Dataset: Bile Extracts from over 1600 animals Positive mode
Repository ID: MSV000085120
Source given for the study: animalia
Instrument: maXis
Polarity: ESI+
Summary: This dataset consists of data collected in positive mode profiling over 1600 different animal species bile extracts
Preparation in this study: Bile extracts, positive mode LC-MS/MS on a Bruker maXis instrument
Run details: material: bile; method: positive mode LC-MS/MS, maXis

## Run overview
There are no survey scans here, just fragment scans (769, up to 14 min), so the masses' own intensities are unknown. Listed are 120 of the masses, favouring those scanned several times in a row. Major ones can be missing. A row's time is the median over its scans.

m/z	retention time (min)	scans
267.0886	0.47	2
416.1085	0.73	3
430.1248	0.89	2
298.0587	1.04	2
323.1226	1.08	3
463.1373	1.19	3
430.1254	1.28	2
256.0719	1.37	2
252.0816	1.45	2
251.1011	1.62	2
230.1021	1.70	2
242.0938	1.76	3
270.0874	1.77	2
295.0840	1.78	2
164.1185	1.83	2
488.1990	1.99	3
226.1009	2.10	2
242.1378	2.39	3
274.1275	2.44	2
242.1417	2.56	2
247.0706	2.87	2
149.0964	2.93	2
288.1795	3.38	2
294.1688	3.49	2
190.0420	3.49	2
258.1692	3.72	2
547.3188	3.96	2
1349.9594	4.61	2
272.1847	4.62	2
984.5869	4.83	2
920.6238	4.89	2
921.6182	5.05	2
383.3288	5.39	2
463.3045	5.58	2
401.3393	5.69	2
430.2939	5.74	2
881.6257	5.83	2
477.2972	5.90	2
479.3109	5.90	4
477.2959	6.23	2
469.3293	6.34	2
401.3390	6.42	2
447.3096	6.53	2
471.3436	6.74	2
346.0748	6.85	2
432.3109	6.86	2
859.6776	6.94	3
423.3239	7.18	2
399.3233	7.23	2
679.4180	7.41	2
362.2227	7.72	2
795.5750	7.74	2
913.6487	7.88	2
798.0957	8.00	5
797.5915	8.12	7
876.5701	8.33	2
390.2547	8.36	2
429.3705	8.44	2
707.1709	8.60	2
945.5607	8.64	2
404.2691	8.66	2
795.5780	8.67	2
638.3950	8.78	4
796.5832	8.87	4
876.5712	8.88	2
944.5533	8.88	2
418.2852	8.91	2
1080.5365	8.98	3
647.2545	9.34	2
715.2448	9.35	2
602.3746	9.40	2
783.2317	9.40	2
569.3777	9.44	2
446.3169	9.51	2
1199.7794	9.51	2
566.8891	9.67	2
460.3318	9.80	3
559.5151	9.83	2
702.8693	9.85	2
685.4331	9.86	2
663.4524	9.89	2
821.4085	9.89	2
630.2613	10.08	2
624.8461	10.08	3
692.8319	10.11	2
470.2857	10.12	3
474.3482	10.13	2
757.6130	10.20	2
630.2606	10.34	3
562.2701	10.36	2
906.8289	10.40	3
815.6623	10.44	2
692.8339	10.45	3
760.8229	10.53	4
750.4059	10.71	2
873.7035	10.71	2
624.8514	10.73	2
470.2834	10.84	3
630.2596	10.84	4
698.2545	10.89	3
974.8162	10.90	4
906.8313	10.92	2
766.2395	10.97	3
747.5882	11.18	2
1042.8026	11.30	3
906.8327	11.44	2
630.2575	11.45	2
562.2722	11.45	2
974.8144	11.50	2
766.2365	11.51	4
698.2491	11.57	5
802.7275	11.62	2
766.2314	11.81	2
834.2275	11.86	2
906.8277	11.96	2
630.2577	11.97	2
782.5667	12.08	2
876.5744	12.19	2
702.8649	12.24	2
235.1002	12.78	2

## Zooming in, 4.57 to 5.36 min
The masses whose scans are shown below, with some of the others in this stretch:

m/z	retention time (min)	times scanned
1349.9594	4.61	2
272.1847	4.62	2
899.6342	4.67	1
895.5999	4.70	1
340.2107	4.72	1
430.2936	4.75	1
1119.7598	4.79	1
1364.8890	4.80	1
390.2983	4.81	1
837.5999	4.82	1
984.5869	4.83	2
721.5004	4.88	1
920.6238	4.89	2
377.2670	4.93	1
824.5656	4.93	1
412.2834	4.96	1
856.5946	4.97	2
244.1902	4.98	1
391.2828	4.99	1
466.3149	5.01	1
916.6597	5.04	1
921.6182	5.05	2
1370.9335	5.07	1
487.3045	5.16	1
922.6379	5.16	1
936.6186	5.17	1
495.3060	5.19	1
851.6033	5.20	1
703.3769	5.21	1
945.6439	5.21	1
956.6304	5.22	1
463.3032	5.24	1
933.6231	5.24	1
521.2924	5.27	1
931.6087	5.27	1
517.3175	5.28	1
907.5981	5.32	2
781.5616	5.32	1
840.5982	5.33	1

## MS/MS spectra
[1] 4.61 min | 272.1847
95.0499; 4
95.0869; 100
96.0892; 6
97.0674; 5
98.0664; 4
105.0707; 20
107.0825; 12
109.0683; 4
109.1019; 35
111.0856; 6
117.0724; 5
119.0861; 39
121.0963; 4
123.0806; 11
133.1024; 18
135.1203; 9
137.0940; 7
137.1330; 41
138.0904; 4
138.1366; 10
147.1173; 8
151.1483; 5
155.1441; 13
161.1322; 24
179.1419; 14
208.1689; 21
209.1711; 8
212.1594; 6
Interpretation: A weak lead: FA 12:1;O amide of glycine, C14H25NO4, [M+H]+.
Peak formulas, by exact mass: 95.0869 C7H11+ (C7H15NO4 lost); 105.0707 C8H9+; 109.1019 C8H13+ (C6H13NO4 lost); 119.0861 C9H11+; 123.0806 C8H11O+ (C6H15NO3 lost); 133.1024 C10H13+; 137.1330 C10H17+ (C4H9NO4 lost); 138.0904 C8H12NO+ (C6H14O3 lost); 147.1173 C11H15+; 151.1483 C11H19+ (C3H7NO4 lost); 155.1441 C10H19O+ (C4H7NO3 lost); 161.1322 C12H17+; 179.1419 C12H19O+ (C2H7NO3 lost); 208.1689 C13H22NO+ (CH2O2 + H2O lost)

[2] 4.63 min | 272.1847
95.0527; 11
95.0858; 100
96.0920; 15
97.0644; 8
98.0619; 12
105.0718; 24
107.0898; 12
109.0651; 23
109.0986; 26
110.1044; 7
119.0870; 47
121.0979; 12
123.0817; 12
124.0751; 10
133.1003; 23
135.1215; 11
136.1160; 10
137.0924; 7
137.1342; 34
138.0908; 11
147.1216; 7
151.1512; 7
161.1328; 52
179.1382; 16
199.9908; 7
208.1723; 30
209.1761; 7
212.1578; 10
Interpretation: Ranked ion formulas (unconfirmed): C14H26NO4+ 0.50. The first would be C14H25NO4 as [M+H]+. Under C14H26NO4+: fragments: 161.1328 C12H17+, 138.0908 C8H12NO+, 137.1342 C10H17+, 133.1003 C10H13+, 124.0751 C7H10NO+, 123.0817 C8H11O+, 119.0870 C9H11+, 109.0651 C7H9O+, 98.0619 C5H8NO+, 97.0644 C6H9O+, 95.0858 C7H11+. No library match.

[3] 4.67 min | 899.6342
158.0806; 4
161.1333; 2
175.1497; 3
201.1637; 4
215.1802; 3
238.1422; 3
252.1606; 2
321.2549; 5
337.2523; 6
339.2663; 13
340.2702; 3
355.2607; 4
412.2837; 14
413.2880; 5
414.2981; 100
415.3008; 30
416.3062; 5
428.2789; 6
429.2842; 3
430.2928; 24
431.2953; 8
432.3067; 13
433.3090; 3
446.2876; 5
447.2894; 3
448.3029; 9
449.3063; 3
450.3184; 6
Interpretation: Composition C52H87N2O10+; not identified further. Likely class: Steroids and steroid derivatives.
Peak formulas, by exact mass: 412.2837 C26H38NO3+; 428.2789 C26H38NO4+

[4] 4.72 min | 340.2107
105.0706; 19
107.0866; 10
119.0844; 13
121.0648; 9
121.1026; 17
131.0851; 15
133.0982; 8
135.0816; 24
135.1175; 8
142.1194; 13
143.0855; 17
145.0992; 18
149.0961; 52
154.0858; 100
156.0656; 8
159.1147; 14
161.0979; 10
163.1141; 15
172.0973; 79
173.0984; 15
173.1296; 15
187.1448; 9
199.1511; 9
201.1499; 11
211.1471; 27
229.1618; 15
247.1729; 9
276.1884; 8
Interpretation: Tentative composition C18H30NO5+.
Peak formulas, by exact mass: 105.0706 C8H9+; 107.0866 C8H11+; 119.0844 C9H11+; 121.0648 C8H9O+; 121.1026 C9H13+; 131.0851 C10H11+; 135.0816 C9H11O+; 135.1175 C10H15+; 143.0855 C11H11+; 149.0961 C10H13O+ (C8H17NO4 lost); 154.0858 C8H12NO2+ (C10H18O3 lost); 156.0656 C7H10NO3+ (C11H20O2 lost); 161.0979 C11H13O+ (C7H17NO4 lost); 172.0973 C8H14NO3+ (C10H16O2 lost); 201.1499 C11H21O3+ (C7H9NO2 lost); 211.1471 C16H19+

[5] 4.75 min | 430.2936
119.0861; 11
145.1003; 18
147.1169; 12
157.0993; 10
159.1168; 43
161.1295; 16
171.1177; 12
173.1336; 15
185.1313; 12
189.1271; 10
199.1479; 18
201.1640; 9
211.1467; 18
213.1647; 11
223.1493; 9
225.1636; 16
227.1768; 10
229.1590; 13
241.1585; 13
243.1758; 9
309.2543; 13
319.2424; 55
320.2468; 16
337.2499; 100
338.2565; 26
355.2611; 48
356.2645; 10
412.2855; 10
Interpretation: Composition C26H40NO4+; not identified further. Likely class: Steroids and steroid derivatives.
Peak formulas, by exact mass: 119.0861 C9H11+; 145.1003 C11H13+; 147.1169 C11H15+; 159.1168 C12H15+; 171.1177 C13H15+; 173.1336 C13H17+; 185.1313 C14H17+; 189.1271 C13H17O+; 199.1479 C15H19+; 201.1640 C15H21+; 211.1467 C16H19+; 213.1647 C16H21+; 223.1493 C17H19+; 225.1636 C17H21+; 229.1590 C16H21O+; 241.1585 C17H21O+ (C9H19NO3 lost); 243.1758 C17H23O+ (C9H17NO3 lost); 319.2424 C24H31+; 337.2499 C24H33O+ (C2H7NO3 lost); 355.2611 C24H35O2+ (C2H5NO2 lost); 412.2855 C26H38NO3+ (H2O lost)

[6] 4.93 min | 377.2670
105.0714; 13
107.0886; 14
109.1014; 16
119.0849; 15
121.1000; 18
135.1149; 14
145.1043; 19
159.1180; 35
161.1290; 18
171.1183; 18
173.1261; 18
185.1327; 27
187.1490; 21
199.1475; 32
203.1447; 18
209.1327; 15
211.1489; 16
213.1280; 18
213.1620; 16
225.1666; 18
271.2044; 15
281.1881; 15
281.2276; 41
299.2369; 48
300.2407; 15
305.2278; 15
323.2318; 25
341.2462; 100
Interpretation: Composition C23H37O4+; not identified further. Likely class: Steroids and steroid derivatives.
Peak formulas, by exact mass: 105.0714 C8H9+; 109.1014 C8H13+; 119.0849 C9H11+; 121.1000 C9H13+; 159.1180 C12H15+; 171.1183 C13H15+; 185.1327 C14H17+ (C9H20O4 lost); 187.1490 C14H19+ (C9H18O4 lost); 199.1475 C15H19+ (C8H18O4 lost); 203.1447 C14H19O+ (C9H18O3 lost); 213.1620 C16H21+ (C7H16O4 lost); 271.2044 C19H27O+ (C4H10O3 lost); 281.1881 C20H25O+; 281.2276 C21H29+; 299.2369 C21H31O+ (C2H6O3 lost); 305.2278 C23H29+; 341.2462 C23H33O2+ (2 H2O lost)
Structure candidates for C23H36O4 [M+H]+, most likely first: 0.08 CC(CC(=O)O)C1CCC2C3CC(O)C4CC(=O)CCC4(C)C3CCC12C; 0.04 CC(CC(=O)O)C1CCC2C3C=CC4CC(O)CCC4(C)C3CC(O)C12C; 0.88 something else

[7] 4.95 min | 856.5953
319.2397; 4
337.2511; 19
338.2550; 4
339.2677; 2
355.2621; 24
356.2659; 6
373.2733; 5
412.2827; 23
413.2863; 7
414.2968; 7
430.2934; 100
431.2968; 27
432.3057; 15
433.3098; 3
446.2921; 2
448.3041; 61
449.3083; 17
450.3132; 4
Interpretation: Tentative composition C50H82NO10+. Likely class: Steroids and steroid derivatives. A better scan would help confirm this.
Peak formulas, by exact mass: 319.2397 C24H31+; 337.2511 C24H33O+; 355.2621 C24H35O2+; 373.2733 C24H37O3+; 412.2827 C26H38NO3+; 430.2934 C26H40NO4+

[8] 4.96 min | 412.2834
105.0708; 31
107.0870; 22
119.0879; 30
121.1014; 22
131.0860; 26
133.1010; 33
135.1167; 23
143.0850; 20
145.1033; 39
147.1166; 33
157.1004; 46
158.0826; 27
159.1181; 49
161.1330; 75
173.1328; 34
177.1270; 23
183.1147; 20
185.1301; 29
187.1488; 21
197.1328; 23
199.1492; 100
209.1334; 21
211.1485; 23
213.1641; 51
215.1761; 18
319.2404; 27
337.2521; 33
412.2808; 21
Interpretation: C26H38NO3+; most likely C26H41NO5 as [M+H-2H2O]+. No structure assigned. Likely class: Steroids and steroid derivatives.
Peak formulas, by exact mass: 105.0708 C8H9+; 107.0870 C8H11+; 121.1014 C9H13+; 131.0860 C10H11+; 133.1010 C10H13+; 135.1167 C10H15+; 143.0850 C11H11+; 147.1166 C11H15+; 157.1004 C12H13+; 158.0826 C7H12NO3+; 159.1181 C12H15+; 161.1330 C12H17+; 173.1328 C13H17+; 177.1270 C12H17O+; 187.1488 C14H19+; 197.1328 C15H17+; 199.1492 C15H19+; 209.1334 C16H17+; 211.1485 C16H19+; 213.1641 C16H21+ (C10H17NO3 lost); 319.2404 C24H31+ (C2H7NO3 lost); 337.2521 C24H33O+ (C2H5NO2 lost); 412.2808 precursor

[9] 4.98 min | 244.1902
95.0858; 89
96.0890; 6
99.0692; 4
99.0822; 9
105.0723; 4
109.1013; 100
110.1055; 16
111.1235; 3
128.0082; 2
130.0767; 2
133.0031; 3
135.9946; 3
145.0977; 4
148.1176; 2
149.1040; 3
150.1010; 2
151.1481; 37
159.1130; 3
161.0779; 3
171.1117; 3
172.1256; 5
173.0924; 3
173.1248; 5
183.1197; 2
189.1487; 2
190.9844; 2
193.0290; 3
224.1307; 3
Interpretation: Composition C13H26NO3+; not identified further. Likely class: Carboxylic acids and derivatives.
Peak formulas, by exact mass: 95.0858 C7H11+ (C6H15NO3 lost); 99.0822 C6H11O+ (C7H15NO2 lost); 109.1013 C8H13+ (C5H13NO3 lost); 151.1481 C11H19+ (C2H7NO3 lost)

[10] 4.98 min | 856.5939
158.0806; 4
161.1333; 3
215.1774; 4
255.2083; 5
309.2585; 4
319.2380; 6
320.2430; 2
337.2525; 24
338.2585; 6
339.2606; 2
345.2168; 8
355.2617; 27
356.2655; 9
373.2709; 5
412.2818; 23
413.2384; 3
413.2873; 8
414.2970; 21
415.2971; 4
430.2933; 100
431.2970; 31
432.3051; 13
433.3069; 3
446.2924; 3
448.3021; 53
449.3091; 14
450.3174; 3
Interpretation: Composition C50H82NO10+; not identified further. Likely class: Steroids and steroid derivatives. A better scan would help confirm this.
Peak formulas, by exact mass: 215.1774 C16H23+; 255.2083 C19H27+; 337.2525 C24H33O+; 355.2617 C24H35O2+; 373.2709 C24H37O3+; 430.2933 C26H40NO4+

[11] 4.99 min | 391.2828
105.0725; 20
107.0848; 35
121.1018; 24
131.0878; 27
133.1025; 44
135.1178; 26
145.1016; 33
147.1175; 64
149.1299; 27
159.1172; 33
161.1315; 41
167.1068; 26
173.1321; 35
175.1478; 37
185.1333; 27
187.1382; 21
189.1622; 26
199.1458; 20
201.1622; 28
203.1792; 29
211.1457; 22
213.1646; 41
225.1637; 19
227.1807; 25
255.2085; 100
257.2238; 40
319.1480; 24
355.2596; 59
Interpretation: Composition C24H39O4+; not identified further. Likely class: Steroids and steroid derivatives.
Peak formulas, by exact mass: 107.0848 C8H11+; 121.1018 C9H13+; 133.1025 C10H13+; 135.1178 C10H15+; 145.1016 C11H13+; 147.1175 C11H15+; 159.1172 C12H15+; 161.1315 C12H17+; 167.1068 C10H15O2+; 173.1321 C13H17+; 175.1478 C13H19+; 185.1333 C14H17+; 189.1622 C14H21+; 201.1622 C15H21+ (C9H18O4 lost); 203.1792 C15H23+ (C9H16O4 lost); 213.1646 C16H21+ (C8H18O4 lost); 227.1807 C17H23+ (C7H16O4 lost); 255.2085 C19H27+ (C5H12O4 lost); 257.2238 C19H29+ (C5H10O4 lost); 355.2596 C24H35O2+ (2 H2O lost)

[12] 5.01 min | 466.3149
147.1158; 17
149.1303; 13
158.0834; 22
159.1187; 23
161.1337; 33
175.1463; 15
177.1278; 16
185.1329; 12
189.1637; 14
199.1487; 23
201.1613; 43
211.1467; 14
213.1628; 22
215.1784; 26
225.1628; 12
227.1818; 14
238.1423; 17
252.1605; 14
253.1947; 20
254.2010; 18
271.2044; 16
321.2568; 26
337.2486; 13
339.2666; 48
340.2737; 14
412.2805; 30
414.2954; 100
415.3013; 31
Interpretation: Likely glycocholic acid, CC(CCC(=O)NCC(=O)O)C1CCC2C3C(O)CC4CC(O)CCC4(C)C3CC(O)C12C or a close isomer (C26H43NO6, [M+H]+).
Peak formulas, by exact mass: 147.1158 C11H15+; 159.1187 C12H15+; 161.1337 C12H17+; 177.1278 C12H17O+; 185.1329 C14H17+; 189.1637 C14H21+; 199.1487 C15H19+; 211.1467 C16H19+; 213.1628 C16H21+; 215.1784 C16H23+; 225.1628 C17H21+; 227.1818 C17H23+; 238.1423 C13H20NO3+; 252.1605 C14H22NO3+; 253.1947 C19H25+; 271.2044 C19H27O+ (C7H17NO5 lost); 321.2568 C24H33+; 339.2666 C24H35O+

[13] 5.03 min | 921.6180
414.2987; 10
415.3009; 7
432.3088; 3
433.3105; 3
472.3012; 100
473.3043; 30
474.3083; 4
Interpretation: Composition C52H86N2NaO10+; not identified further. Likely class: Steroids and steroid derivatives.

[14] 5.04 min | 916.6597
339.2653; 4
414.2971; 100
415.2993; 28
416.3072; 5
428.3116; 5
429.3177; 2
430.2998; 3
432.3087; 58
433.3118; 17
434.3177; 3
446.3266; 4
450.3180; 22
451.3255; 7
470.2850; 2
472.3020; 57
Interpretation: Composition C52H90N3O10+; not identified further. Another ion of the same compound would help confirm this.
Peak formulas, by exact mass: 416.3072 C28H38N3+

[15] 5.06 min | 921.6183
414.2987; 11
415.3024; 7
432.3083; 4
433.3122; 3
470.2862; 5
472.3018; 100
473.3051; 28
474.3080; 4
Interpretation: Composition C52H86N2NaO10+; not identified further. Likely class: Steroids and steroid derivatives.

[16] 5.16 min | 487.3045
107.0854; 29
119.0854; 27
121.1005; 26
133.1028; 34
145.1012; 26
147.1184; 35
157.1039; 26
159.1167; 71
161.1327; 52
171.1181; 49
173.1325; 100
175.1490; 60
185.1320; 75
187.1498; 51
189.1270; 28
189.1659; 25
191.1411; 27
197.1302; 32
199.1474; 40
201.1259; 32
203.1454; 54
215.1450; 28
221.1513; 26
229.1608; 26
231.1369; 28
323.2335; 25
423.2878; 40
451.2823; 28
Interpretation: Composition C29H43O6+; not identified further.
Peak formulas, by exact mass: 107.0854 C8H11+; 119.0854 C9H11+; 121.1005 C9H13+; 133.1028 C10H13+; 145.1012 C11H13+; 147.1184 C11H15+; 159.1167 C12H15+; 161.1327 C12H17+; 171.1181 C13H15+; 173.1325 C13H17+; 175.1490 C13H19+; 185.1320 C14H17+; 187.1498 C14H19+; 189.1270 C13H17O+; 189.1659 C14H21+; 191.1411 C13H19O+; 199.1474 C15H19+; 201.1259 C14H17O+; 203.1454 C14H19O+; 215.1450 C15H19O+; 221.1513 C14H21O2+; 229.1608 C16H21O+; 231.1369 C15H19O2+; 423.2878 C28H39O3+ (CH2O2 + H2O lost); 451.2823 C29H39O4+ (2 H2O lost)

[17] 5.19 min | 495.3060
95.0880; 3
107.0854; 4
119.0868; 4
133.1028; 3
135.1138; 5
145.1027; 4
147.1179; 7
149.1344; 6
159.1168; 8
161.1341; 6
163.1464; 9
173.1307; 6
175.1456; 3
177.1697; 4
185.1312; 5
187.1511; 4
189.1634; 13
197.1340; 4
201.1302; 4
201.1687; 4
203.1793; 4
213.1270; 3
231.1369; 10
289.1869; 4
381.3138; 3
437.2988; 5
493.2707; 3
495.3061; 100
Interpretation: C29H44NaO5+; most likely C29H44O5 as [M+Na]+. No structure assigned. Another ion of the same compound would help confirm this.
Peak formulas, by exact mass: 107.0854 C8H11+; 119.0868 C9H11+; 133.1028 C10H13+; 145.1027 C11H13+; 147.1179 C11H15+; 149.1344 C11H17+; 159.1168 C12H15+; 161.1341 C12H17+; 197.1340 C15H17+; 437.2988 C27H42NaO3+ (C2H2O2 lost); 495.3061 precursor

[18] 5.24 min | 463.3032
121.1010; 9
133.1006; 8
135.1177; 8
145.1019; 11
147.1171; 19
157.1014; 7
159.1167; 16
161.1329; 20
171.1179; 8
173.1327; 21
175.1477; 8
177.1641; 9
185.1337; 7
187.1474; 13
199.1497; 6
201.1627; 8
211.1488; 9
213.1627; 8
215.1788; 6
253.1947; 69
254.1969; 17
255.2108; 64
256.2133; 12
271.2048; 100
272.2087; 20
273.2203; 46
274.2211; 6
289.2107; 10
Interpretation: Tentative composition C27H43O6+.
Peak formulas, by exact mass: 121.1010 C9H13+; 133.1006 C10H13+; 135.1177 C10H15+; 145.1019 C11H13+; 147.1171 C11H15+; 157.1014 C12H13+; 159.1167 C12H15+; 161.1329 C12H17+; 171.1179 C13H15+; 173.1327 C13H17+; 175.1477 C13H19+; 177.1641 C13H21+; 185.1337 C14H17+; 187.1474 C14H19+; 199.1497 C15H19+; 201.1627 C15H21+; 211.1488 C16H19+; 213.1627 C16H21+; 215.1788 C16H23+; 253.1947 C19H25+; 255.2108 C19H27+; 271.2048 C19H27O+ (C8H16O5 lost); 273.2203 C19H29O+ (C8H14O5 lost)

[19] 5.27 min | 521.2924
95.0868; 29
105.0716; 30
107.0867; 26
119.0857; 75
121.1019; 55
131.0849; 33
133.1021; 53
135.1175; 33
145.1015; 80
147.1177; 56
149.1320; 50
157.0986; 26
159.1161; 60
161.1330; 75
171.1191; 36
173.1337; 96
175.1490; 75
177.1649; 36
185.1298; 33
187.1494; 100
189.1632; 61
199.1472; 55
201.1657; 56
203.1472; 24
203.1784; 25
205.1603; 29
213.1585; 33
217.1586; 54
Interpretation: By mass alone: 161.1330 C12H17+, 135.1175 C10H15+, 121.1019 C9H13+, 107.0867 C8H11+, 95.0868 C7H11+. No formula scored well. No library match.

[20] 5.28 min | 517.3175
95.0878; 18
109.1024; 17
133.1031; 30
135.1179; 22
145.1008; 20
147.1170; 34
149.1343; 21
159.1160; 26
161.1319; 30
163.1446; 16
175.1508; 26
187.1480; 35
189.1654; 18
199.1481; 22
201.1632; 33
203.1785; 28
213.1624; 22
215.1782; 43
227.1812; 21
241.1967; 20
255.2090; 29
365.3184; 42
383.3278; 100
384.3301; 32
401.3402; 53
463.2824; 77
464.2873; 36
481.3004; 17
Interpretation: C27H49O7S+; most likely C27H48O7S as [M+H]+. No structure assigned. Likely class: Steroids and steroid derivatives.
Peak formulas, by exact mass: 109.1024 C8H13+; 133.1031 C7H17S+; 135.1179 C10H15+; 145.1008 C11H13+; 147.1170 C11H15+; 149.1343 C11H17+; 159.1160 C12H15+; 161.1319 C12H17+; 175.1508 C10H23S+; 187.1480 C14H19+; 199.1481 C15H19+; 201.1632 C15H21+; 203.1785 C15H23+; 213.1624 C16H21+; 215.1782 C16H23+; 255.2090 C19H27+; 481.3004 C27H45O5S+ (2 H2O lost)

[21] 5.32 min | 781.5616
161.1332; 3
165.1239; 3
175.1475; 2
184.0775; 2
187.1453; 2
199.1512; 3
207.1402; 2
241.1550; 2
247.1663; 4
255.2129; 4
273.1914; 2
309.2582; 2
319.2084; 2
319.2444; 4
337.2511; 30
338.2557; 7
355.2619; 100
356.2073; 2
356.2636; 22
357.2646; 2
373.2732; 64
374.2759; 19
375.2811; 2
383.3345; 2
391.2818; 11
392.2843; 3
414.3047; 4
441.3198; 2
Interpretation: Composition C48H77O8+; not identified further.
Peak formulas, by exact mass: 337.2511 C24H33O+; 355.2619 C24H35O2+; 373.2732 C24H37O3+; 391.2818 C24H39O4+

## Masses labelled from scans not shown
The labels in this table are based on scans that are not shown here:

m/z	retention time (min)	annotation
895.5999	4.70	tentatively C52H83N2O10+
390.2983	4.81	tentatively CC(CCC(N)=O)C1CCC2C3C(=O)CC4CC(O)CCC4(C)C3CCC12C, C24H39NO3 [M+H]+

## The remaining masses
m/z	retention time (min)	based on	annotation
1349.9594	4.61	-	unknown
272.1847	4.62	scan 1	tentatively FA 12:1;O amide of glycine, C14H25NO4 [M+H]+
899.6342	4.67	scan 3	C52H87N2O10+
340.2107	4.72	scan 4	tentatively C18H30NO5+
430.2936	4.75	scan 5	C26H40NO4+
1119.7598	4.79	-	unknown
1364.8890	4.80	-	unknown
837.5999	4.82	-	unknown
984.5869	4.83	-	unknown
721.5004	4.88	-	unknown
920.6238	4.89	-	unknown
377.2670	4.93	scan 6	C23H37O4+
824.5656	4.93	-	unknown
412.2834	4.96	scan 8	probably C26H41NO5 [M+H-2H2O]+
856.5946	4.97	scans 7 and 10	tentatively C50H82NO10+
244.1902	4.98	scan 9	C13H26NO3+
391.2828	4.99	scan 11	C24H39O4+
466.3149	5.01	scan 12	likely glycocholic acid or an isomer, C26H43NO6 [M+H]+
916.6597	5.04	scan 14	probably C52H90N3O10+
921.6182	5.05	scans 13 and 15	C52H86N2NaO10+
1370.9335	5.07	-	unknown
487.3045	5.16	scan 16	C29H43O6+
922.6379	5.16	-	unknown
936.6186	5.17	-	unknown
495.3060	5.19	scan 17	probably C29H44O5 [M+Na]+
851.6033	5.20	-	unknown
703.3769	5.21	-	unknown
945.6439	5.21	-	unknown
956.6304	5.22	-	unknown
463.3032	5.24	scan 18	tentatively C27H43O6+
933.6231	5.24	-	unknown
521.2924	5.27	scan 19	unknown
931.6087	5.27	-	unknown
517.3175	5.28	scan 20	probably C27H48O7S [M+H]+
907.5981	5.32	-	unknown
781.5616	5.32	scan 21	C48H77O8+
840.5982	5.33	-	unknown